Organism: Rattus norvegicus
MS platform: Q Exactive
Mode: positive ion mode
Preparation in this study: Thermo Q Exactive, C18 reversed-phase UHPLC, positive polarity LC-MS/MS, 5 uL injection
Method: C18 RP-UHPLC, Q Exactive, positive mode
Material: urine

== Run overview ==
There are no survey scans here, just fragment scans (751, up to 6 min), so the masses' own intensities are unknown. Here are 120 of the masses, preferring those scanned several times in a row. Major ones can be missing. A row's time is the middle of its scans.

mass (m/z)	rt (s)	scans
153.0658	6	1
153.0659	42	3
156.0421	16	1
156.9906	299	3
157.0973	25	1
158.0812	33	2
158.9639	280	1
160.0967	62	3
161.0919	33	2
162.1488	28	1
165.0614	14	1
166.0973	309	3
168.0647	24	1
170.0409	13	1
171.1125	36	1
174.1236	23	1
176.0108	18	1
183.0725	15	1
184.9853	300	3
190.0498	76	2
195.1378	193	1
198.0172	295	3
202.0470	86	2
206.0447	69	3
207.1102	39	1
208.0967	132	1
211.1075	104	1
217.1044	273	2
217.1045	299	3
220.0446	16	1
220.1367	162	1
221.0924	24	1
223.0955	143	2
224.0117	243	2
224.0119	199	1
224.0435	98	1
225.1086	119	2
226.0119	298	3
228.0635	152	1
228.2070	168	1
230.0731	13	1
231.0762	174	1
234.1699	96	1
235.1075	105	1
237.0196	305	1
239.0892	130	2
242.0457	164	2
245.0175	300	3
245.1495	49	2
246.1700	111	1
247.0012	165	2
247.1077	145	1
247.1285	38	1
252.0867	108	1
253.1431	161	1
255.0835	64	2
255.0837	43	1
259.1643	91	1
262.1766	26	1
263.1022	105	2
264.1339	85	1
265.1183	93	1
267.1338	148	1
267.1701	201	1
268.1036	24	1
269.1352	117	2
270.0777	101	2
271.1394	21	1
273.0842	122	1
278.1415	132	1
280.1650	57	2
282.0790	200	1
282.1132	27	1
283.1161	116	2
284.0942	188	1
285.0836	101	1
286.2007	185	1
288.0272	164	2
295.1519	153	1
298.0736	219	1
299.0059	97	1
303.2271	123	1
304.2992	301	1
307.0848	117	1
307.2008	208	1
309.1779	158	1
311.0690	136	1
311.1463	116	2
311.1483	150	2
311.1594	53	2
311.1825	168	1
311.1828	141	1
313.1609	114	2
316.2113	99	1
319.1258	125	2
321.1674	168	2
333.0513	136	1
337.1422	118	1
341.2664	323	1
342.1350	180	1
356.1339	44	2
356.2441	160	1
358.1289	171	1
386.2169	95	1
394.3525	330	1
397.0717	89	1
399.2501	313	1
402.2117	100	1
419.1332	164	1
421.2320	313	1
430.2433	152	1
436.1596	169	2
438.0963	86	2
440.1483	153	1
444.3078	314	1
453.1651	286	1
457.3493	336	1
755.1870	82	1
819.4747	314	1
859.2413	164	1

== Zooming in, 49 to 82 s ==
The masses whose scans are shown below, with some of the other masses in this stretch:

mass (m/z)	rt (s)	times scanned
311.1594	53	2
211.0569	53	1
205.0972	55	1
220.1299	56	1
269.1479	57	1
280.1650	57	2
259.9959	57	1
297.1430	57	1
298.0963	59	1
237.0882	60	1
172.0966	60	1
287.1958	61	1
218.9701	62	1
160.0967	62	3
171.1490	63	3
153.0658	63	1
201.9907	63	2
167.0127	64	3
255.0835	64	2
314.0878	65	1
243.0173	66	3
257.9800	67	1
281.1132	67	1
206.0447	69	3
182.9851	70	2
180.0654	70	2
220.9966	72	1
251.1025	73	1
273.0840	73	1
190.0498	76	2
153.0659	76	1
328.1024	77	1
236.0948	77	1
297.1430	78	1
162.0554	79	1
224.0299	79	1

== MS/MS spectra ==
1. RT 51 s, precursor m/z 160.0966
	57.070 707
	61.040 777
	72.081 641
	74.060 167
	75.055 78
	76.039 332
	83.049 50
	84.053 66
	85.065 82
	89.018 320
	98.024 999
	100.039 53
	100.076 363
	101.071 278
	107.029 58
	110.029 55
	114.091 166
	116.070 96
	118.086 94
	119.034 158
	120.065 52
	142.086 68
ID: C7H14NO3+; most likely C7H13NO3 as [M+H]+. No structure assigned.
Peaks: m/z 57.070 C4H9+ | m/z 72.081 C4H10N+ loss of C3H4O3 | m/z 74.060 C3H8NO+ loss of C4H6O2 | m/z 76.039 C2H6NO2+ loss of C5H8O | m/z 83.049 C5H7O+ loss of C2H7NO2 | m/z 85.065 C5H9O+ loss of C2H5NO2 | m/z 98.024 C4H4NO2+ | m/z 100.039 C4H6NO2+ loss of C3H8O | m/z 100.076 C5H10NO+ loss of C2H4O2 | m/z 114.091 C6H12NO+ loss of CH2O2 | m/z 116.070 C5H10NO2+ loss of C2H4O | m/z 118.086 C5H12NO2+ loss of C2H2O | m/z 120.065 C4H10NO3+ loss of C3H4 | m/z 142.086 C7H12NO2+ loss of H2O

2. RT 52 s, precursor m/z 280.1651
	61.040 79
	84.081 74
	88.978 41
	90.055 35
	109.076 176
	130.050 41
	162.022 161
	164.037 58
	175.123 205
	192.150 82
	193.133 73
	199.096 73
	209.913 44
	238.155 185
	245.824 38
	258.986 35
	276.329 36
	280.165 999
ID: Ion formula probably C14H22N3O3+. A better scan would help confirm this.
Peaks: m/z 84.081 C5H10N+ | m/z 90.055 C3H8NO2+ | m/z 109.076 C6H9N2+ | m/z 130.050 C5H8NO3+ | m/z 175.123 C11H15N2+ | m/z 192.150 C11H18N3+ loss of C3H4O3 | m/z 193.133 C11H17N2O+ loss of C3H5NO2 | m/z 238.155 C12H20N3O2+ loss of C2H2O | m/z 280.165 C14H22N3O3+ (precursor)

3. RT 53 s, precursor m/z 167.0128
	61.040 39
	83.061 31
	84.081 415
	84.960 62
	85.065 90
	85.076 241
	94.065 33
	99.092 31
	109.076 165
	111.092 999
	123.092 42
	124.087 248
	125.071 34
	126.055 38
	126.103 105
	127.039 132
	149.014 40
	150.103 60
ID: No formula scored well. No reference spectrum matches.

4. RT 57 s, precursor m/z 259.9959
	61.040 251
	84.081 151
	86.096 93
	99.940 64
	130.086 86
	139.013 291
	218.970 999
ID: By mass alone: 139.013 C5H3N2O3+. Ranked ion formulas (unconfirmed): C10H11ClNOS2+ 0.11. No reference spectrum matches.

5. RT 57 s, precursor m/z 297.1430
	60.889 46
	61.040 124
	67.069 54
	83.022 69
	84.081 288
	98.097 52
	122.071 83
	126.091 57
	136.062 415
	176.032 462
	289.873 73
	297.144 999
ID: Ion formula probably C14H21N2O5+. A better scan would help confirm this.

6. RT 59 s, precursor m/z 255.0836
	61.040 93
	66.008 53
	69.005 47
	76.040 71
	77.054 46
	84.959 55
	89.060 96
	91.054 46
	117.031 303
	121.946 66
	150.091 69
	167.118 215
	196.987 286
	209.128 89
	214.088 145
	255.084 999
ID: Ion formula probably C10H16NaO6+. Another ion of the same compound would help confirm this.

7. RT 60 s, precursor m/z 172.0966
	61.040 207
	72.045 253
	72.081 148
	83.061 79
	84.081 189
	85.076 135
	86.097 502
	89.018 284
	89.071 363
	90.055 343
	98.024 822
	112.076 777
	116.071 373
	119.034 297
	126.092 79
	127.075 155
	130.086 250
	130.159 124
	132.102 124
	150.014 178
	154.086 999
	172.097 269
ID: C8H14NO3+; most likely C8H13NO3 as [M+H]+. No structure assigned.
Peaks: m/z 72.045 C3H6NO+ | m/z 72.081 C4H10N+ | m/z 84.081 C5H10N+ loss of C3H4O3 | m/z 86.097 C5H12N+ loss of C3H2O3 | m/z 90.055 C3H8NO2+ loss of C5H6O | m/z 98.024 C4H4NO2+ loss of C4H10O | m/z 112.076 C6H10NO+ loss of C2H4O2 | m/z 116.071 C5H10NO2+ loss of C3H4O | m/z 126.092 C7H12NO+ loss of CH2O2 | m/z 127.075 C7H11O2+ loss of CH3NO | m/z 130.086 C6H12NO2+ loss of C2H2O | m/z 154.086 C8H12NO2+ loss of H2O | m/z 172.097 C8H14NO3+ (precursor)

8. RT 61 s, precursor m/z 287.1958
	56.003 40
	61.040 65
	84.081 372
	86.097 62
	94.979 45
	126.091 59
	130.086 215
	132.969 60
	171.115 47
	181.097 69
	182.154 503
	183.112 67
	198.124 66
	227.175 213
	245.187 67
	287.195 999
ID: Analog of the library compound (CCCNCCCCC(NC(C)=O)C(=O)O); mass difference +56.0262, +C3H4O. So [M+H]+ of C14H26N2O4. The scaffold is a hypothesis.
Peaks: m/z 84.081 C5H10N+ | m/z 86.097 C5H12N+ | m/z 126.091 C7H12NO+ | m/z 130.086 C6H12NO2+ | m/z 182.154 C11H20NO+ | m/z 227.175 C12H23N2O2+ loss of C2H4O2 | m/z 245.187 C12H25N2O3+ loss of C2H2O | m/z 287.195 C14H27N2O4+ (precursor)

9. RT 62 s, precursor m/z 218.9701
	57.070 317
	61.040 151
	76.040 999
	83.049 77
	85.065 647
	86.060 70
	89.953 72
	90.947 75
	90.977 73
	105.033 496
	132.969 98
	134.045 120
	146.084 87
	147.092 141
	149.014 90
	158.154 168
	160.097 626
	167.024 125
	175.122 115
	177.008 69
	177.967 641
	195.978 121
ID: No formula scored well. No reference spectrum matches.

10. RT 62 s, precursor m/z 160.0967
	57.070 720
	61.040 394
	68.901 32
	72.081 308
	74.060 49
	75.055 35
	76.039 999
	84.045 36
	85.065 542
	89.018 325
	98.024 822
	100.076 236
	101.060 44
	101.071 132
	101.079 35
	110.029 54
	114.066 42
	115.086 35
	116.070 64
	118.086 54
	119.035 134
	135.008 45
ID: C7H14NO3+; most likely C7H13NO3 as [M+H]+. No structure assigned. A better scan would help confirm this.
Peaks: m/z 57.070 C4H9+ | m/z 72.081 C4H10N+ loss of C3H4O3 | m/z 74.060 C3H8NO+ loss of C4H6O2 | m/z 76.039 C2H6NO2+ loss of C5H8O | m/z 85.065 C5H9O+ loss of C2H5NO2 | m/z 98.024 C4H4NO2+ | m/z 100.076 C5H10NO+ loss of C2H4O2 | m/z 101.060 C5H9O2+ loss of C2H5NO | m/z 116.070 C5H10NO2+ loss of C2H4O | m/z 118.086 C5H12NO2+ loss of C2H2O

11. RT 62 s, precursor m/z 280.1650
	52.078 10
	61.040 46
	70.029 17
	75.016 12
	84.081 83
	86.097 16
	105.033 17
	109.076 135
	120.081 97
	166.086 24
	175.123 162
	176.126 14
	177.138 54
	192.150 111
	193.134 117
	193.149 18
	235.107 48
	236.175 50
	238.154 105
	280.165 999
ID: C14H22N3O3+; most likely C14H21N3O3 as [M+H]+. No structure assigned.
Peaks: m/z 70.029 C3H4NO+ | m/z 84.081 C5H10N+ | m/z 86.097 C5H12N+ | m/z 105.033 C7H5O+ | m/z 109.076 C6H9N2+ | m/z 120.081 C8H10N+ | m/z 166.086 C9H12NO2+ | m/z 175.123 C11H15N2+ | m/z 177.138 C11H17N2+ | m/z 192.150 C11H18N3+ loss of C3H4O3 | m/z 193.134 C11H17N2O+ loss of C3H5NO2 | m/z 235.107 C12H15N2O3+ loss of C2H7N | m/z 236.175 C13H22N3O+ loss of CO2 | m/z 238.154 C12H20N3O2+ loss of C2H2O | m/z 280.165 C14H22N3O3+ (precursor)

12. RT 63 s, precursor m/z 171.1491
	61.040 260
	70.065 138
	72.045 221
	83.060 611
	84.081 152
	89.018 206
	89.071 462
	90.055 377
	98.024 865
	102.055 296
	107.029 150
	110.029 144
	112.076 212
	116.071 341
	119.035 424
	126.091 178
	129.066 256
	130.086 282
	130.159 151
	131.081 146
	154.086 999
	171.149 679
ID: Ion formula probably C9H19N2O+. This spectrum alone may not be enough to confirm it. Much of the strong signal is not assigned to this ion.

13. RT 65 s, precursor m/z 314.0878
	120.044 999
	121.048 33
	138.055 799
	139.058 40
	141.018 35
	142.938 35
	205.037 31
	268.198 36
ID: C13H16NO8+; most likely C13H15NO8 as [M+H]+. No structure assigned.
Peaks: m/z 120.044 C7H6NO+ | m/z 138.055 C7H8NO2+
Possible structures for C13H15NO8 [M+H]+ (probability): Nc1ccccc1C(=O)OC1OC(C(=O)O)C(O)C(O)C1O (0.35) | none of these (0.65)

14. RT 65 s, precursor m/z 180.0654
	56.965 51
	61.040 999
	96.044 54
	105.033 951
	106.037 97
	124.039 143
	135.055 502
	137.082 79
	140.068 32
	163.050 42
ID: Ion formula probably C9H10NO3+. Much of the strong signal is not assigned to this ion.

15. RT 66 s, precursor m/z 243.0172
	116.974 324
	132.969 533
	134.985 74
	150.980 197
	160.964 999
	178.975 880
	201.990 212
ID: Likely inorganic or metal-containing ion.

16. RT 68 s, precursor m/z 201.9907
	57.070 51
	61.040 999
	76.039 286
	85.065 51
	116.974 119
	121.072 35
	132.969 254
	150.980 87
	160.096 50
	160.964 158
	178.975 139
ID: Likely inorganic or metal-containing ion. A better scan would help confirm this.

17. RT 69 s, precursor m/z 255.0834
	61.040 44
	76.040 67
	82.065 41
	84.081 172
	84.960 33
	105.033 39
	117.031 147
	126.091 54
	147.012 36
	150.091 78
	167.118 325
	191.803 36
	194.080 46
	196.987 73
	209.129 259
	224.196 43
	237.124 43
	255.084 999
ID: By mass alone: 84.081 C5H10N+, 82.065 C5H8N+, 76.040 C2H6NO2+. Often a marker: 84.081 (lysine or pipecolate immonium); isomers are possible. No formula scored well. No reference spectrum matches.

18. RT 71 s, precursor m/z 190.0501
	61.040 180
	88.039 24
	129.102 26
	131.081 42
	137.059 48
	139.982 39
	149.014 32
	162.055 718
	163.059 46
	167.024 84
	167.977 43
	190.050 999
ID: C10H8NO3+; most likely C10H7NO3 as [M+H]+. No structure assigned. A better scan would help confirm this.
Peaks: m/z 162.055 C9H8NO2+ loss of CO | m/z 190.050 C10H8NO3+ (precursor)
Possible structures for C10H7NO3 [M+H]+ (probability): Kynurenic acid, O=C(O)c1cc(=O)c2ccccc2[nH]1 (0.29) | 8-hydroxy-2-quinolinecarboxylic acid, O=C(O)c1ccc2cccc(O)c2n1 (0.03) | none of these (0.68)

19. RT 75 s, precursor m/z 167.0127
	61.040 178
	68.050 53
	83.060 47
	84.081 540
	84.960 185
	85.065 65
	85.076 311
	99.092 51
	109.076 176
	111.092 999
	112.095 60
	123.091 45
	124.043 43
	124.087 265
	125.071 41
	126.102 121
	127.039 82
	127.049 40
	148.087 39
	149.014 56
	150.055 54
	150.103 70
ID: No formula scored well. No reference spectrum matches.

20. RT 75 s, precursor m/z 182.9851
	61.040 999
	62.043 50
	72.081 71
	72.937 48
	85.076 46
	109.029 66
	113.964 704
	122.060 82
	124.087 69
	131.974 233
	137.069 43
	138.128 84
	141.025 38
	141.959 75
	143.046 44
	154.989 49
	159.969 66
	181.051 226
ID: Likely inorganic or metal-containing ion. A better scan would help confirm this.

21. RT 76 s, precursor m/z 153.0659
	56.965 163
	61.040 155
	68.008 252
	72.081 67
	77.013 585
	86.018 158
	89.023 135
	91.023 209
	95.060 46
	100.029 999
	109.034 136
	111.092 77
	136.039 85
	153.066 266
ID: C7H9N2O2+; most likely C7H8N2O2 as [M+H]+. No structure assigned. Much of the strong signal is not assigned to this ion.

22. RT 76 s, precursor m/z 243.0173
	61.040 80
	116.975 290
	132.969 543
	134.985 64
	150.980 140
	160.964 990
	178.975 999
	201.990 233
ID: Likely inorganic or metal-containing ion.

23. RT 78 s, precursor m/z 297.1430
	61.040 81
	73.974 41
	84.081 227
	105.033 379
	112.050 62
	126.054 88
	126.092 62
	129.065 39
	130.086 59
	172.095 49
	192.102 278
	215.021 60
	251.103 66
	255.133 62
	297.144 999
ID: Ion formula probably C14H21N2O5+.
Peaks: m/z 84.081 C5H10N+ | m/z 105.033 C7H5O+ | m/z 126.054 C6H8NO2+ | m/z 126.092 C7H12NO+ | m/z 129.065 C5H9N2O2+ | m/z 130.086 C6H12NO2+ | m/z 192.102 C11H14NO2+ | m/z 251.103 C12H15N2O4+ loss of C2H6O | m/z 255.133 C12H19N2O4+ loss of C2H2O | m/z 297.144 C14H21N2O5+ (precursor)

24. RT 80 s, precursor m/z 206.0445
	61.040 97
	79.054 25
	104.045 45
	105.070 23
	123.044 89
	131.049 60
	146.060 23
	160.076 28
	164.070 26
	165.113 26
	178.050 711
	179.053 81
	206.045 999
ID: C10H8NO4+; most likely C10H7NO4 as [M+H]+. No structure assigned. Class: Quinolines and derivatives.
Peaks: m/z 123.044 C7H7O2+ loss of C3HNO2 | m/z 131.049 C9H7O+ loss of CHNO3 | m/z 178.050 C9H8NO3+ loss of CO | m/z 206.045 C10H8NO4+ (precursor)
Possible structures for C10H7NO4 [M+H]+ (probability): xanthurenic acid, O=C(O)c1cc(O)c2cccc(O)c2n1 (0.35) | 6-hydroxykynurenic acid, O=C(O)c1cc(=O)c2cc(O)ccc2[nH]1 (0.05) | (8-hydroxy-4-oxo-1H-quinolin-2-yl) formate, O=COc1cc(=O)c2cccc(O)c2[nH]1 (0.04) | none of these (0.56)

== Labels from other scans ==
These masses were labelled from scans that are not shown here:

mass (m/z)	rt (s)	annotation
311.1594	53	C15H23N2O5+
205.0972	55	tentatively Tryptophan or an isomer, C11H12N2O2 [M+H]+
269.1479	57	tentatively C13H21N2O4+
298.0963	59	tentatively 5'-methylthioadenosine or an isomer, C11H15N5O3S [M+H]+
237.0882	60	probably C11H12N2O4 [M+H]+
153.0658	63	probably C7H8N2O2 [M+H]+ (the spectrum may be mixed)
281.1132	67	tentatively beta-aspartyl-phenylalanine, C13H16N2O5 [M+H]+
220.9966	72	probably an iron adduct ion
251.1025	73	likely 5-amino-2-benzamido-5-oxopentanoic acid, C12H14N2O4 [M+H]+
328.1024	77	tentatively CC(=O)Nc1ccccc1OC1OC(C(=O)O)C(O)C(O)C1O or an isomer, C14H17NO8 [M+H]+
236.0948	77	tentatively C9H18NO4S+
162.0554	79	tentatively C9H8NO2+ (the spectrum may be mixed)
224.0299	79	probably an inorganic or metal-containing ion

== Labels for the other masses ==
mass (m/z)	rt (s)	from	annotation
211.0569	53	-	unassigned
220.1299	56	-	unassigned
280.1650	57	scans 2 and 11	probably C14H21N3O3 [M+H]+
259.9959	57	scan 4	unassigned
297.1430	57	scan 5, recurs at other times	tentatively C14H21N2O5+ (perhaps background, or a peak's tail)
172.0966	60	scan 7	probably C8H13NO3 [M+H]+
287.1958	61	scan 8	probably C14H26N2O4 [M+H]+
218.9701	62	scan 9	unassigned
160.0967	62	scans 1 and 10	probably C7H13NO3 [M+H]+
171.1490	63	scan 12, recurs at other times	tentatively C9H19N2O+ (the spectrum may be mixed) (perhaps background, or a peak's tail)
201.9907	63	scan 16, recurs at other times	probably an inorganic or metal-containing ion (perhaps background, or a peak's tail)
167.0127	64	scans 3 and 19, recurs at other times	unassigned (perhaps background, or a peak's tail)
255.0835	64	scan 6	tentatively C10H16NaO6+
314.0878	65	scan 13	probably C13H15NO8 [M+H]+
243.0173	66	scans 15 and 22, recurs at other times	probably an inorganic or metal-containing ion (perhaps background, or a peak's tail)
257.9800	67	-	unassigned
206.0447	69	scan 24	probably C10H7NO4 [M+H]+
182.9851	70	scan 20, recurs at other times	probably an inorganic or metal-containing ion (perhaps background, or a peak's tail)
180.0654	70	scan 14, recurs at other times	tentatively C9H10NO3+ (the spectrum may be mixed) (perhaps background, or a peak's tail)
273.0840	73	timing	probably [M+Na]+ of the molecule that gives 251.1025 (likely 5-amino-2-benzamido-5-oxopentanoic acid)
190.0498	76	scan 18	probably C10H7NO3 [M+H]+
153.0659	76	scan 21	probably C7H8N2O2 [M+H]+ (the spectrum may be mixed)
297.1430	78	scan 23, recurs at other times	tentatively C14H21N2O5+ (perhaps background, or a peak's tail)

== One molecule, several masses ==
- At 73 s, 2 masses probably come from one molecule, likely 5-amino-2-benzamido-5-oxopentanoic acid (C12H14N2O4): 251.1025 [M+H]+ and 273.0840 [M+Na]+.